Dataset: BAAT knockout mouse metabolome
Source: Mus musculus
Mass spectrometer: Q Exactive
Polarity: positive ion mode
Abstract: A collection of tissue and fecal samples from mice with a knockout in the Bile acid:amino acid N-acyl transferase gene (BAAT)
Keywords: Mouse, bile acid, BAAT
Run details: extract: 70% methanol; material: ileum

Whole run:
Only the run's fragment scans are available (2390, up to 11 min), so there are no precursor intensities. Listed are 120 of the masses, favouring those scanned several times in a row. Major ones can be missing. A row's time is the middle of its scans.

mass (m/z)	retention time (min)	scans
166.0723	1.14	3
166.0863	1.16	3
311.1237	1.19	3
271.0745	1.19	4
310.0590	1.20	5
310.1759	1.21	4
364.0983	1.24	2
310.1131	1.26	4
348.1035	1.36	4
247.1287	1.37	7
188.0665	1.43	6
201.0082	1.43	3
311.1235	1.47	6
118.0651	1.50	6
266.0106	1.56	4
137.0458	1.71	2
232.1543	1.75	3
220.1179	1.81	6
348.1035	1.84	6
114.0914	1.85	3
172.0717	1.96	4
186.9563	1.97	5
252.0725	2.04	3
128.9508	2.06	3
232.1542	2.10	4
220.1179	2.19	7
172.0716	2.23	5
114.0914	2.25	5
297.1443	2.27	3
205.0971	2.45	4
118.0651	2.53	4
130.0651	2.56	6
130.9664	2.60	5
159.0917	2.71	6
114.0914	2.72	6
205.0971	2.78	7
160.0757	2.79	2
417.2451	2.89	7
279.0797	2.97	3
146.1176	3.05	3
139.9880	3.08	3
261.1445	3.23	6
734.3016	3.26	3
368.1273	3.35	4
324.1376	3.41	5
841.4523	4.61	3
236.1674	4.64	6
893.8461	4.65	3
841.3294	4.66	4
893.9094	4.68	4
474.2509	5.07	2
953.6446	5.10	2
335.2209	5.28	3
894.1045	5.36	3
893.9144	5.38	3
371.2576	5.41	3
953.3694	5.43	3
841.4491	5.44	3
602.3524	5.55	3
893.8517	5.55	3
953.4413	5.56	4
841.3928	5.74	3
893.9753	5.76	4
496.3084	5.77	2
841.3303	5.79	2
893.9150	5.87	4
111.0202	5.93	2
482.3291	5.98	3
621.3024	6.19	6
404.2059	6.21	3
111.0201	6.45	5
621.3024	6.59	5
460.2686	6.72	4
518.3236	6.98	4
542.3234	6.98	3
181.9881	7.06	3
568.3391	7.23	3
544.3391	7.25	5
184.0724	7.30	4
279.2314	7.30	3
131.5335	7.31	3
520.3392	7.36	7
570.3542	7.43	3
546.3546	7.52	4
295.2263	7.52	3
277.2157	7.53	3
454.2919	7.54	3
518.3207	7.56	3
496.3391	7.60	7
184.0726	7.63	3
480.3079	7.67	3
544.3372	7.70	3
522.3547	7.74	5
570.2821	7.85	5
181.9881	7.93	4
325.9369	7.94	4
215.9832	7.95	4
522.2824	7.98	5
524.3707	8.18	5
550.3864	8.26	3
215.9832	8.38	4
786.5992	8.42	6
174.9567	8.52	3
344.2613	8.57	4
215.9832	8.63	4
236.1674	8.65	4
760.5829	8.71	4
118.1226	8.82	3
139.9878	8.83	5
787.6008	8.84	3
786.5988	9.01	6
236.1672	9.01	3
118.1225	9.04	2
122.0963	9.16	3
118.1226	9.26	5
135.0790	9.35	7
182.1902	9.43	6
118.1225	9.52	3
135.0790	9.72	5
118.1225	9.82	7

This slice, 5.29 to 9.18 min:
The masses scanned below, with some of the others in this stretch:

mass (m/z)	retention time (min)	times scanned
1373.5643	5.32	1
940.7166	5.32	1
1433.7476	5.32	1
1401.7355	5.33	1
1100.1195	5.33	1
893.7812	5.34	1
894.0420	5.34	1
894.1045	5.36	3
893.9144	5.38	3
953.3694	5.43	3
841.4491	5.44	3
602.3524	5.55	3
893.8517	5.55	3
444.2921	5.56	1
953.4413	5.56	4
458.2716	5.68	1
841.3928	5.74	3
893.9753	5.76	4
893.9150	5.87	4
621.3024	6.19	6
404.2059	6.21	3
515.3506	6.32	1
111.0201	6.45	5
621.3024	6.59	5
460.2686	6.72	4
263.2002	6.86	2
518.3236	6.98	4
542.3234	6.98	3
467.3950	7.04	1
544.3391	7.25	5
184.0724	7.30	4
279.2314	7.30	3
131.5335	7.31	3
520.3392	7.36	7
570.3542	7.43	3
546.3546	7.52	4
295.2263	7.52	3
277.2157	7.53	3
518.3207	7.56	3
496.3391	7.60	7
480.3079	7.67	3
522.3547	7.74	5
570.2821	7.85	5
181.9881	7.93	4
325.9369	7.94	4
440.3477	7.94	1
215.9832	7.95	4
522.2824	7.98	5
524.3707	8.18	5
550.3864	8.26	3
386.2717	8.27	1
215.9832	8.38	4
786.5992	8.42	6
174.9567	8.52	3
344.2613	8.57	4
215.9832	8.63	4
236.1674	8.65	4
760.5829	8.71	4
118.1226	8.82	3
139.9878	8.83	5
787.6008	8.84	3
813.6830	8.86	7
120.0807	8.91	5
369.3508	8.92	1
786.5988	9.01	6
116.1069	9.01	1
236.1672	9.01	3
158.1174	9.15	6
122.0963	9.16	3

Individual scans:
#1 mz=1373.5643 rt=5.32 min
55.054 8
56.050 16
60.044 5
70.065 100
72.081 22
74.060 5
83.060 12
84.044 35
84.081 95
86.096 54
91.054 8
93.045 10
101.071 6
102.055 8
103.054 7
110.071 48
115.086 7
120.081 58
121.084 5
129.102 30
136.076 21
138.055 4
Small ions: 136.076 C8H10NO+, 129.102 C6H13N2O+, 120.081 C8H10N+, 115.086 C5H11N2O+, 110.071 C5H8N3+, 103.054 C8H7+, 102.055 C4H8NO2+, 101.071 C4H9N2O+, 93.045 C5H5N2+, 91.054 C7H7+, 86.096 C5H12N+, 84.081 C5H10N+, 84.044 C4H6NO+, 83.060 C4H7N2+, 74.060 C3H8NO+, 72.081 C4H10N+, 70.065 C4H8N+, 56.050 C3H6N+, 55.054 C4H7+.

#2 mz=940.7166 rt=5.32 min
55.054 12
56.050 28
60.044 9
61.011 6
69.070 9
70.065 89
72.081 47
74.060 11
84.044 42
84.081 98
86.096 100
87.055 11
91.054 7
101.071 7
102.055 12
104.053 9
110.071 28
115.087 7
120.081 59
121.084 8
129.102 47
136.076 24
Small ions: 136.076 C8H10NO+, 129.102 C6H13N2O+, 120.081 C8H10N+, 115.087 C5H11N2O+, 110.071 C5H8N3+, 102.055 C4H8NO2+, 101.071 C4H9N2O+, 91.054 C7H7+, 87.055 C3H7N2O+, 86.096 C5H12N+, 84.081 C5H10N+, 84.044 C4H6NO+, 74.060 C3H8NO+, 72.081 C4H10N+, 70.065 C4H8N+, 69.070 C5H9+, 60.044 C2H6NO+, 56.050 C3H6N+, 55.054 C4H7+.

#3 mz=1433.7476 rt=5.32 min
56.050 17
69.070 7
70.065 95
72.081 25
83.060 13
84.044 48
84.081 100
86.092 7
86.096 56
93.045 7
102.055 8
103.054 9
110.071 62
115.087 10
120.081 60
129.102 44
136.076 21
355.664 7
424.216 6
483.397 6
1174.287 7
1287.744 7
Small ions: 136.076 C8H10NO+, 129.102 C6H13N2O+, 120.081 C8H10N+, 115.087 C5H11N2O+, 110.071 C5H8N3+, 103.054 C8H7+, 102.055 C4H8NO2+, 93.045 C5H5N2+, 86.096 C5H12N+, 84.081 C5H10N+, 84.044 C4H6NO+, 83.060 C4H7N2+, 72.081 C4H10N+, 70.065 C4H8N+, 69.070 C5H9+, 56.050 C3H6N+.

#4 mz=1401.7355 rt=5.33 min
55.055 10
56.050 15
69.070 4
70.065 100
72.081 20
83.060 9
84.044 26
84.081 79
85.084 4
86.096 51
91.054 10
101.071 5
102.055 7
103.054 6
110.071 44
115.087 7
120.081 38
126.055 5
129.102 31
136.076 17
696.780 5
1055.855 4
Small ions: 136.076 C8H10NO+, 129.102 C6H13N2O+, 120.081 C8H10N+, 115.087 C5H11N2O+, 110.071 C5H8N3+, 103.054 C8H7+, 102.055 C4H8NO2+, 101.071 C4H9N2O+, 91.054 C7H7+, 86.096 C5H12N+, 84.081 C5H10N+, 84.044 C4H6NO+, 83.060 C4H7N2+, 72.081 C4H10N+, 70.065 C4H8N+, 56.050 C3H6N+, 55.055 C4H7+.

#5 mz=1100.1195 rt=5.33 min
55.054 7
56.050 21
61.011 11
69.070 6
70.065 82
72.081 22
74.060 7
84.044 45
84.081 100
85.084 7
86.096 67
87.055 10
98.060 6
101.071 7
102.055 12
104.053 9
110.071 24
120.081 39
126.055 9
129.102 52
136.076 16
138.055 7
Small ions: 138.055 C7H8NO2+, 136.076 C8H10NO+, 129.102 C6H13N2O+, 126.055 C6H8NO2+, 120.081 C8H10N+, 110.071 C5H8N3+, 102.055 C4H8NO2+, 101.071 C4H9N2O+, 98.060 C5H8NO+, 87.055 C3H7N2O+, 86.096 C5H12N+, 84.081 C5H10N+, 84.044 C4H6NO+, 74.060 C3H8NO+, 72.081 C4H10N+, 70.065 C4H8N+, 69.070 C5H9+, 56.050 C3H6N+, 55.054 C4H7+.

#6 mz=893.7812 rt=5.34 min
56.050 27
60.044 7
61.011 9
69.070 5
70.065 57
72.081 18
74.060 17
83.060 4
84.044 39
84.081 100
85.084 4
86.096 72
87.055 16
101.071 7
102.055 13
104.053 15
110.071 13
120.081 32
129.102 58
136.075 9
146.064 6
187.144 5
Small ions: 136.075 C8H10NO+, 129.102 C6H13N2O+, 120.081 C8H10N+, 110.071 C5H8N3+, 102.055 C4H8NO2+, 101.071 C4H9N2O+, 87.055 C3H7N2O+, 86.096 C5H12N+, 84.081 C5H10N+, 84.044 C4H6NO+, 74.060 C3H8NO+, 72.081 C4H10N+, 70.065 C4H8N+, 69.070 C5H9+, 60.044 C2H6NO+, 56.050 C3H6N+.

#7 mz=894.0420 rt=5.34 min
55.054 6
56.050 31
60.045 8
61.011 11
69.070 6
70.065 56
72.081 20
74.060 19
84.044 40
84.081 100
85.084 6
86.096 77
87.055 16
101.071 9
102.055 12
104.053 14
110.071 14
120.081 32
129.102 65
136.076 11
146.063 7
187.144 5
Small ions: 136.076 C8H10NO+, 129.102 C6H13N2O+, 120.081 C8H10N+, 110.071 C5H8N3+, 102.055 C4H8NO2+, 101.071 C4H9N2O+, 87.055 C3H7N2O+, 86.096 C5H12N+, 84.081 C5H10N+, 84.044 C4H6NO+, 74.060 C3H8NO+, 72.081 C4H10N+, 70.065 C4H8N+, 69.070 C5H9+, 60.045 C2H6NO+, 56.050 C3H6N+, 55.054 C4H7+.

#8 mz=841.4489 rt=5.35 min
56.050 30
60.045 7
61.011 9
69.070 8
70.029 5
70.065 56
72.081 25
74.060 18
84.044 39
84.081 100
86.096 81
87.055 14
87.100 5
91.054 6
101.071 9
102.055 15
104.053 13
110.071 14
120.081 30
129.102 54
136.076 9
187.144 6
Small ions: 136.076 C8H10NO+, 129.102 C6H13N2O+, 120.081 C8H10N+, 110.071 C5H8N3+, 102.055 C4H8NO2+, 101.071 C4H9N2O+, 91.054 C7H7+, 87.055 C3H7N2O+, 86.096 C5H12N+, 84.081 C5H10N+, 84.044 C4H6NO+, 74.060 C3H8NO+, 72.081 C4H10N+, 70.065 C4H8N+, 70.029 C3H4NO+, 69.070 C5H9+, 60.045 C2H6NO+, 56.050 C3H6N+.

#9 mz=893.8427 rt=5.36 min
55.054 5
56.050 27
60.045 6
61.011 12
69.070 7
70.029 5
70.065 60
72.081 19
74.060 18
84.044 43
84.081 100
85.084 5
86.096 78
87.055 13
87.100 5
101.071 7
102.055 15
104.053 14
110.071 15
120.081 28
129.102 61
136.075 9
Small ions: 136.075 C8H10NO+, 129.102 C6H13N2O+, 120.081 C8H10N+, 110.071 C5H8N3+, 102.055 C4H8NO2+, 101.071 C4H9N2O+, 87.055 C3H7N2O+, 86.096 C5H12N+, 84.081 C5H10N+, 84.044 C4H6NO+, 74.060 C3H8NO+, 72.081 C4H10N+, 70.065 C4H8N+, 70.029 C3H4NO+, 69.070 C5H9+, 60.045 C2H6NO+, 56.050 C3H6N+.

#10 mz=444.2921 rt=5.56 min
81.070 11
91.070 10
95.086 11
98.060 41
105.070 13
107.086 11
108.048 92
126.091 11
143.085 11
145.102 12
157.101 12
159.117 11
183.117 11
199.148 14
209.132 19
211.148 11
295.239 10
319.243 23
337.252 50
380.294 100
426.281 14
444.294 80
Precursor ion composition C27H42NO2S+; no structure assigned.
Fragment ions: 81.070 C6H9+; 95.086 C7H11+; 98.060 C5H8NO+; 105.070 C8H9+; 107.086 C8H11+; 108.048 C3H10NOS+; 126.091 C7H12NO+; 143.085 C11H11+; 145.102 C11H13+; 157.101 C12H13+; 159.117 C12H15+; 183.117 C14H15+; 199.148 C15H19+; 209.132 C16H17+; 211.148 C16H19+; 337.252 C24H33O+; 380.294 C26H38NO+; 426.281 C27H40NOS+; 444.294 C27H42NO2S+ precursor

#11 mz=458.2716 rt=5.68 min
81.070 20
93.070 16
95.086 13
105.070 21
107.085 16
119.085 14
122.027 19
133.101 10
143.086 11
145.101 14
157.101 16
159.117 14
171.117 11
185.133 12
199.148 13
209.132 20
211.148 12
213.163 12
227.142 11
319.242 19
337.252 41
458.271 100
Tentative composition C27H40NO3S+.
Fragment ions: 81.070 C6H9+; 93.070 C7H9+; 95.086 C7H11+; 105.070 C8H9+; 107.085 C8H11+; 119.085 C9H11+; 122.027 C3H8NO2S+; 133.101 C10H13+; 143.086 C11H11+; 145.101 C11H13+; 157.101 C12H13+; 159.117 C12H15+; 171.117 C13H15+; 185.133 C14H17+; 199.148 C15H19+; 209.132 C16H17+; 211.148 C16H19+; 213.163 C16H21+; 227.142 C16H19O+; 319.242 C24H31+; 337.252 C24H33O+; 458.271 C27H40NO3S+ precursor

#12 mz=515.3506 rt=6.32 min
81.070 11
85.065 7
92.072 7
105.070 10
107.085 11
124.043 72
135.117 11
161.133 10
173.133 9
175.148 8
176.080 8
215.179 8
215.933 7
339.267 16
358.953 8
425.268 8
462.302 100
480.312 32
Likely formula C27H47NO5S ([M+NH4]+, ion C27H51N2O5S+). Class: Steroids and steroid derivatives.
Candidates for C27H47NO5S [M+NH4]+, with the chance of each: CC(CCC(=O)NCCS(C)(=O)=O)C1CCC2C3C(O)CC4CC(O)CCC4(C)C3CCC12C 17%; CC(CCC(=O)NCCS(C)(=O)=O)C1CCC2C3CCC4CC(O)CCC4(C)C3CC(O)C12C 10%; none of these 73%
Fragment ions: 81.070 C6H9+; 85.065 C5H9O+; 105.070 C8H9+; 107.085 C8H11+; 124.043 C3H10NO2S+; 135.117 C10H15+; 161.133 C12H17+; 175.148 C13H19+; 215.179 C16H23+; 339.267 C24H35O+; 462.302 C27H44NO3S+; 480.312 C27H46NO4S+

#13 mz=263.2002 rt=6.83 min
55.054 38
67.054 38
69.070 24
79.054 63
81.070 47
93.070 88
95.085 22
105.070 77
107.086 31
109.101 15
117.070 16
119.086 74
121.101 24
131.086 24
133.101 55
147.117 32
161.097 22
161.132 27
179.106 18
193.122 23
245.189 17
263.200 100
Composition C17H27O2+; not identified further.
Fragment ions: 55.054 C4H7+; 67.054 C5H7+; 69.070 C5H9+; 79.054 C6H7+; 81.070 C6H9+; 93.070 C7H9+; 95.085 C7H11+; 105.070 C8H9+; 107.086 C8H11+; 109.101 C8H13+; 117.070 C9H9+; 119.086 C9H11+; 121.101 C9H13+; 131.086 C10H11+; 133.101 C10H13+; 147.117 C11H15+; 161.097 C11H13O+; 161.132 C12H17+; 179.106 C11H15O2+; 193.122 C12H17O2+; 263.200 C17H27O2+ precursor

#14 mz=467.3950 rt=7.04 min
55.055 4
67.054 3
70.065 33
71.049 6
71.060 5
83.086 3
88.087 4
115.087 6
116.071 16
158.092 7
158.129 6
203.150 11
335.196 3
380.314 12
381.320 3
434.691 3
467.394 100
Likely formula C26H50N4O3 ([M+H]+, ion C26H51N4O3+).
Fragment ions: 55.055 C4H7+; 67.054 C5H7+; 70.065 C4H8N+; 71.049 C4H7O+; 71.060 C3H7N2+; 83.086 C6H11+; 88.087 C3H10N3+; 115.087 C5H11N2O+; 116.071 C5H10NO2+; 158.092 C6H12N3O2+; 158.129 C7H16N3O+; 203.150 C8H19N4O2+; 467.394 C26H51N4O3+ precursor

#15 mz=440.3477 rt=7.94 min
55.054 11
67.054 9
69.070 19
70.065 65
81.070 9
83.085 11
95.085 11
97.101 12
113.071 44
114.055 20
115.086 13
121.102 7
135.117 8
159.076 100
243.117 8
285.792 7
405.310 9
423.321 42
[M+H]+ of C24H45N3O4. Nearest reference: FA 18:1 amide of citrulline; the fit is partial. Class: N-acyl amide.
Fragment ions: 55.054 C4H7+; 67.054 C5H7+; 69.070 C5H9+; 70.065 C4H8N+; 81.070 C6H9+; 83.085 C6H11+; 95.085 C7H11+; 97.101 C7H13+; 113.071 C5H9N2O+; 114.055 C5H8NO2+; 115.086 C5H11N2O+; 121.102 C9H13+; 135.117 C10H15+; 159.076 C6H11N2O3+

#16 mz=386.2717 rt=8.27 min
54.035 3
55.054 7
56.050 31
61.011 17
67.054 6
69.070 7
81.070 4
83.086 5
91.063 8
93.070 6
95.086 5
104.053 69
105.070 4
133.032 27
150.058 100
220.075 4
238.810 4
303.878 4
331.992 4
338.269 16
Likely formula C21H39NO3S ([M+H]+, ion C21H40NO3S+). Class: Carboxylic acids and derivatives.
Fragment ions: 55.054 C4H7+; 56.050 C3H6N+; 61.011 C2H5S+; 67.054 C5H7+; 69.070 C5H9+; 81.070 C6H9+; 83.086 C6H11+; 93.070 C7H9+; 95.086 C7H11+; 104.053 C4H10NS+; 105.070 C8H9+; 133.032 C5H9O2S+; 150.058 C5H12NO2S+; 338.269 C20H36NO3+

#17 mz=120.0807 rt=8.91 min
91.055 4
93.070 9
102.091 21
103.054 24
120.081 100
Composition C8H10N+; not identified further.
Fragment ions: 91.055 C7H7+; 93.070 C7H9+; 103.054 C8H7+; 120.081 C8H10N+ precursor

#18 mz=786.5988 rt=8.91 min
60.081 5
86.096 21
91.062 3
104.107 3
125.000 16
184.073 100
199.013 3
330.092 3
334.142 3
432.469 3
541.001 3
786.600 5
PC 36:2, C44H84NO8P, [M+H]+; phosphatidylcholine by its class-specific fragments.
Fragment ions: 60.081 C3H10N+; 86.096 C5H12N+; 125.000 C2H6O4P+; 184.073 C5H15NO4P+; 786.600 C44H85NO8P+ precursor

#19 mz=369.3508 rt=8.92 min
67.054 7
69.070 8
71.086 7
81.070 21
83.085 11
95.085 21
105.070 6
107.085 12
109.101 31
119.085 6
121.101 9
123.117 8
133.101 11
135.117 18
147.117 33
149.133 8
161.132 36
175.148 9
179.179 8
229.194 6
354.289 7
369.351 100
Composition C27H45+; not identified further. Class: Steroids and steroid derivatives.
Fragment ions: 67.054 C5H7+; 69.070 C5H9+; 71.086 C5H11+; 81.070 C6H9+; 83.085 C6H11+; 95.085 C7H11+; 105.070 C8H9+; 107.085 C8H11+; 109.101 C8H13+; 119.085 C9H11+; 121.101 C9H13+; 123.117 C9H15+; 133.101 C10H13+; 135.117 C10H15+; 147.117 C11H15+; 149.133 C11H17+; 161.132 C12H17+; 175.148 C13H19+; 179.179 C13H23+; 369.351 C27H45+ precursor

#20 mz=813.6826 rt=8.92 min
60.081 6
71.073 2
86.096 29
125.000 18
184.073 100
Level 3: SM 42:2;O2 | C47H93N2O6P | [M+H]+.
Fragment ions: 60.081 C3H10N+; 86.096 C5H12N+; 125.000 C2H6O4P+; 184.073 C5H15NO4P+

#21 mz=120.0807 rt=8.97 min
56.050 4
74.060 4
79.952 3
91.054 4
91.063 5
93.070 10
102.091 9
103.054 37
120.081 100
Composition C8H10N+; not identified further.
Fragment ions: 56.050 C3H6N+; 91.054 C7H7+; 93.070 C7H9+; 103.054 C8H7+; 120.081 C8H10N+ precursor

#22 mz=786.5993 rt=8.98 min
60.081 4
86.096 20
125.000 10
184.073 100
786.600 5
phosphatidylcholine; PC 36:2; C44H84NO8P; [M+H]+.
Fragment ions: 86.096 C5H12N+; 125.000 C2H6O4P+; 184.073 C5H15NO4P+; 786.600 C44H85NO8P+ precursor

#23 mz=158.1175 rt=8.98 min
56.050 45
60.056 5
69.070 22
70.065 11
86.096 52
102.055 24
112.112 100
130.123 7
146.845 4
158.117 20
Likely formula C8H15NO2 ([M+H]+, ion C8H16NO2+).
Candidates for C8H15NO2 [M+H]+, with the chance of each: 2-(ethenylamino)-4-methylpentanoic acid, C=CNC(CC(C)C)C(=O)O 13%; 2-methyl-4-(2-methylpropyl)-1,3-oxazolidin-5-one, CC(C)CC1NC(C)OC1=O 4%; none of these 83%
Fragment ions: 56.050 C3H6N+; 69.070 C5H9+; 70.065 C4H8N+; 86.096 C5H12N+; 102.055 C4H8NO2+; 112.112 C7H14N+; 130.123 C7H16NO+; 158.117 C8H16NO2+ precursor

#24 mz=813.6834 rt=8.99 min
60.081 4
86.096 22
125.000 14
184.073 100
Lipid: SM 42:2;O2 (C47H93N2O6P, [M+H]+).
Fragment ions: 86.096 C5H12N+; 125.000 C2H6O4P+; 184.073 C5H15NO4P+

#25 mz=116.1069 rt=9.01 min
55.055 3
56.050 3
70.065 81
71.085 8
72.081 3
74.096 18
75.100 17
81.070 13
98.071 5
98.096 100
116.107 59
Composition C6H14NO+; not identified further. Class: Organooxygen compounds.
Fragment ions: 70.065 C4H8N+; 71.085 C5H11+; 74.096 C4H12N+; 81.070 C6H9+; 98.096 C6H12N+; 116.107 C6H14NO+ precursor

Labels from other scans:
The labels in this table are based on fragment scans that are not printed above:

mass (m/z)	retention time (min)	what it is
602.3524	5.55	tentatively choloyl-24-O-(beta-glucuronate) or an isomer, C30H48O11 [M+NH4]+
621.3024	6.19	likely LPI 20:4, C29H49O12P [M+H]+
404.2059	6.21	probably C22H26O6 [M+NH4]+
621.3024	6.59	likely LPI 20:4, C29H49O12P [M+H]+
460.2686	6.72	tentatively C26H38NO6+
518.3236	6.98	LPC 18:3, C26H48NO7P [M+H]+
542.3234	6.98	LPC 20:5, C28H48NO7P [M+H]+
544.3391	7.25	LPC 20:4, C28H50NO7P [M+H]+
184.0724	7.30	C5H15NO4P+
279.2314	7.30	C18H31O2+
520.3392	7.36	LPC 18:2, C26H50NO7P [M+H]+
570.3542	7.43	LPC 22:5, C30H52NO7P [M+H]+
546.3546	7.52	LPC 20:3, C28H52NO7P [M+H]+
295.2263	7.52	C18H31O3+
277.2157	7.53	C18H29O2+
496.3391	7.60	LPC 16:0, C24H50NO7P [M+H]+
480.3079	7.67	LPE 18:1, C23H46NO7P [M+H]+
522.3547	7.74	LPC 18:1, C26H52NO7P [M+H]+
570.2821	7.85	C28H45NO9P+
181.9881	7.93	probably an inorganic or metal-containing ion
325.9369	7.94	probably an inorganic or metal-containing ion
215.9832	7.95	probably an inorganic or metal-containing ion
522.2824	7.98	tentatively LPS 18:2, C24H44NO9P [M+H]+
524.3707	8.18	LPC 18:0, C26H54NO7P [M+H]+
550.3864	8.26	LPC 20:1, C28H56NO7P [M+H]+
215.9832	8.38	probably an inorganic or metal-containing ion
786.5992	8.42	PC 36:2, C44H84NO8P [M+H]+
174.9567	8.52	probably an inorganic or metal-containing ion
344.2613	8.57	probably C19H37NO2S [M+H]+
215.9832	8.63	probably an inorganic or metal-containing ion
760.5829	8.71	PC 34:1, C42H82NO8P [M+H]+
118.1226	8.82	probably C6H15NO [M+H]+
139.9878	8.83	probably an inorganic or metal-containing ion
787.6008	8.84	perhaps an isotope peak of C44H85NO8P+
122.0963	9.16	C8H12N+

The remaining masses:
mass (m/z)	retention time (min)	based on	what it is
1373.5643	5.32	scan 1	unknown
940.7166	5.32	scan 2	unknown
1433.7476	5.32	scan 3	unknown
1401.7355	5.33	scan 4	unknown
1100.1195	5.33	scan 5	unknown
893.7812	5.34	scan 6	unknown
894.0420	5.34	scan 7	unknown
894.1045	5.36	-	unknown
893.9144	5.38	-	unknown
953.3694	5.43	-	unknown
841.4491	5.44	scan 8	unknown
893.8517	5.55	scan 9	unknown
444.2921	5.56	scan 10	C27H42NO2S+
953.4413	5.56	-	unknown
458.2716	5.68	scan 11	tentatively C27H40NO3S+
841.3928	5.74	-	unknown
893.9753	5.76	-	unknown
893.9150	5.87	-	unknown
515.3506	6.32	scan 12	probably C27H47NO5S [M+NH4]+
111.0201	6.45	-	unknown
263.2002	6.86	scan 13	C17H27O2+
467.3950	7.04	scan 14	probably C26H50N4O3 [M+H]+
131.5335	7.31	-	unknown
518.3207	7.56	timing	probably [M+Na]+ of the molecule that gives 496.3391 (LPC 16:0)
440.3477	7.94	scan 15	tentatively FA 18:1 amide of citrulline or an isomer, C24H45N3O4 [M+H]+
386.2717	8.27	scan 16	probably C21H39NO3S [M+H]+
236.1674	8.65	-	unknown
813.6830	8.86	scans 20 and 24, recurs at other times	SM 42:2;O2, C47H93N2O6P [M+H]+ (perhaps background, or a peak's tail)
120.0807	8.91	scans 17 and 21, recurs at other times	C8H10N+ (perhaps background, or a peak's tail)
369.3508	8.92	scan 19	C27H45+
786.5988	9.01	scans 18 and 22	PC 36:2, C44H84NO8P [M+H]+
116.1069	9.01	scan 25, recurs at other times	C6H14NO+ (perhaps background, or a peak's tail)
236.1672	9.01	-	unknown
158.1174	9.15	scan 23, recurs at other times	probably C8H15NO2 [M+H]+ (perhaps background, or a peak's tail)

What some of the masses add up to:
- At 7.60 min, 2 masses probably come from one molecule, LPC 16:0 (C24H50NO7P): 496.3391 [M+H]+ and 518.3207 [M+Na]+.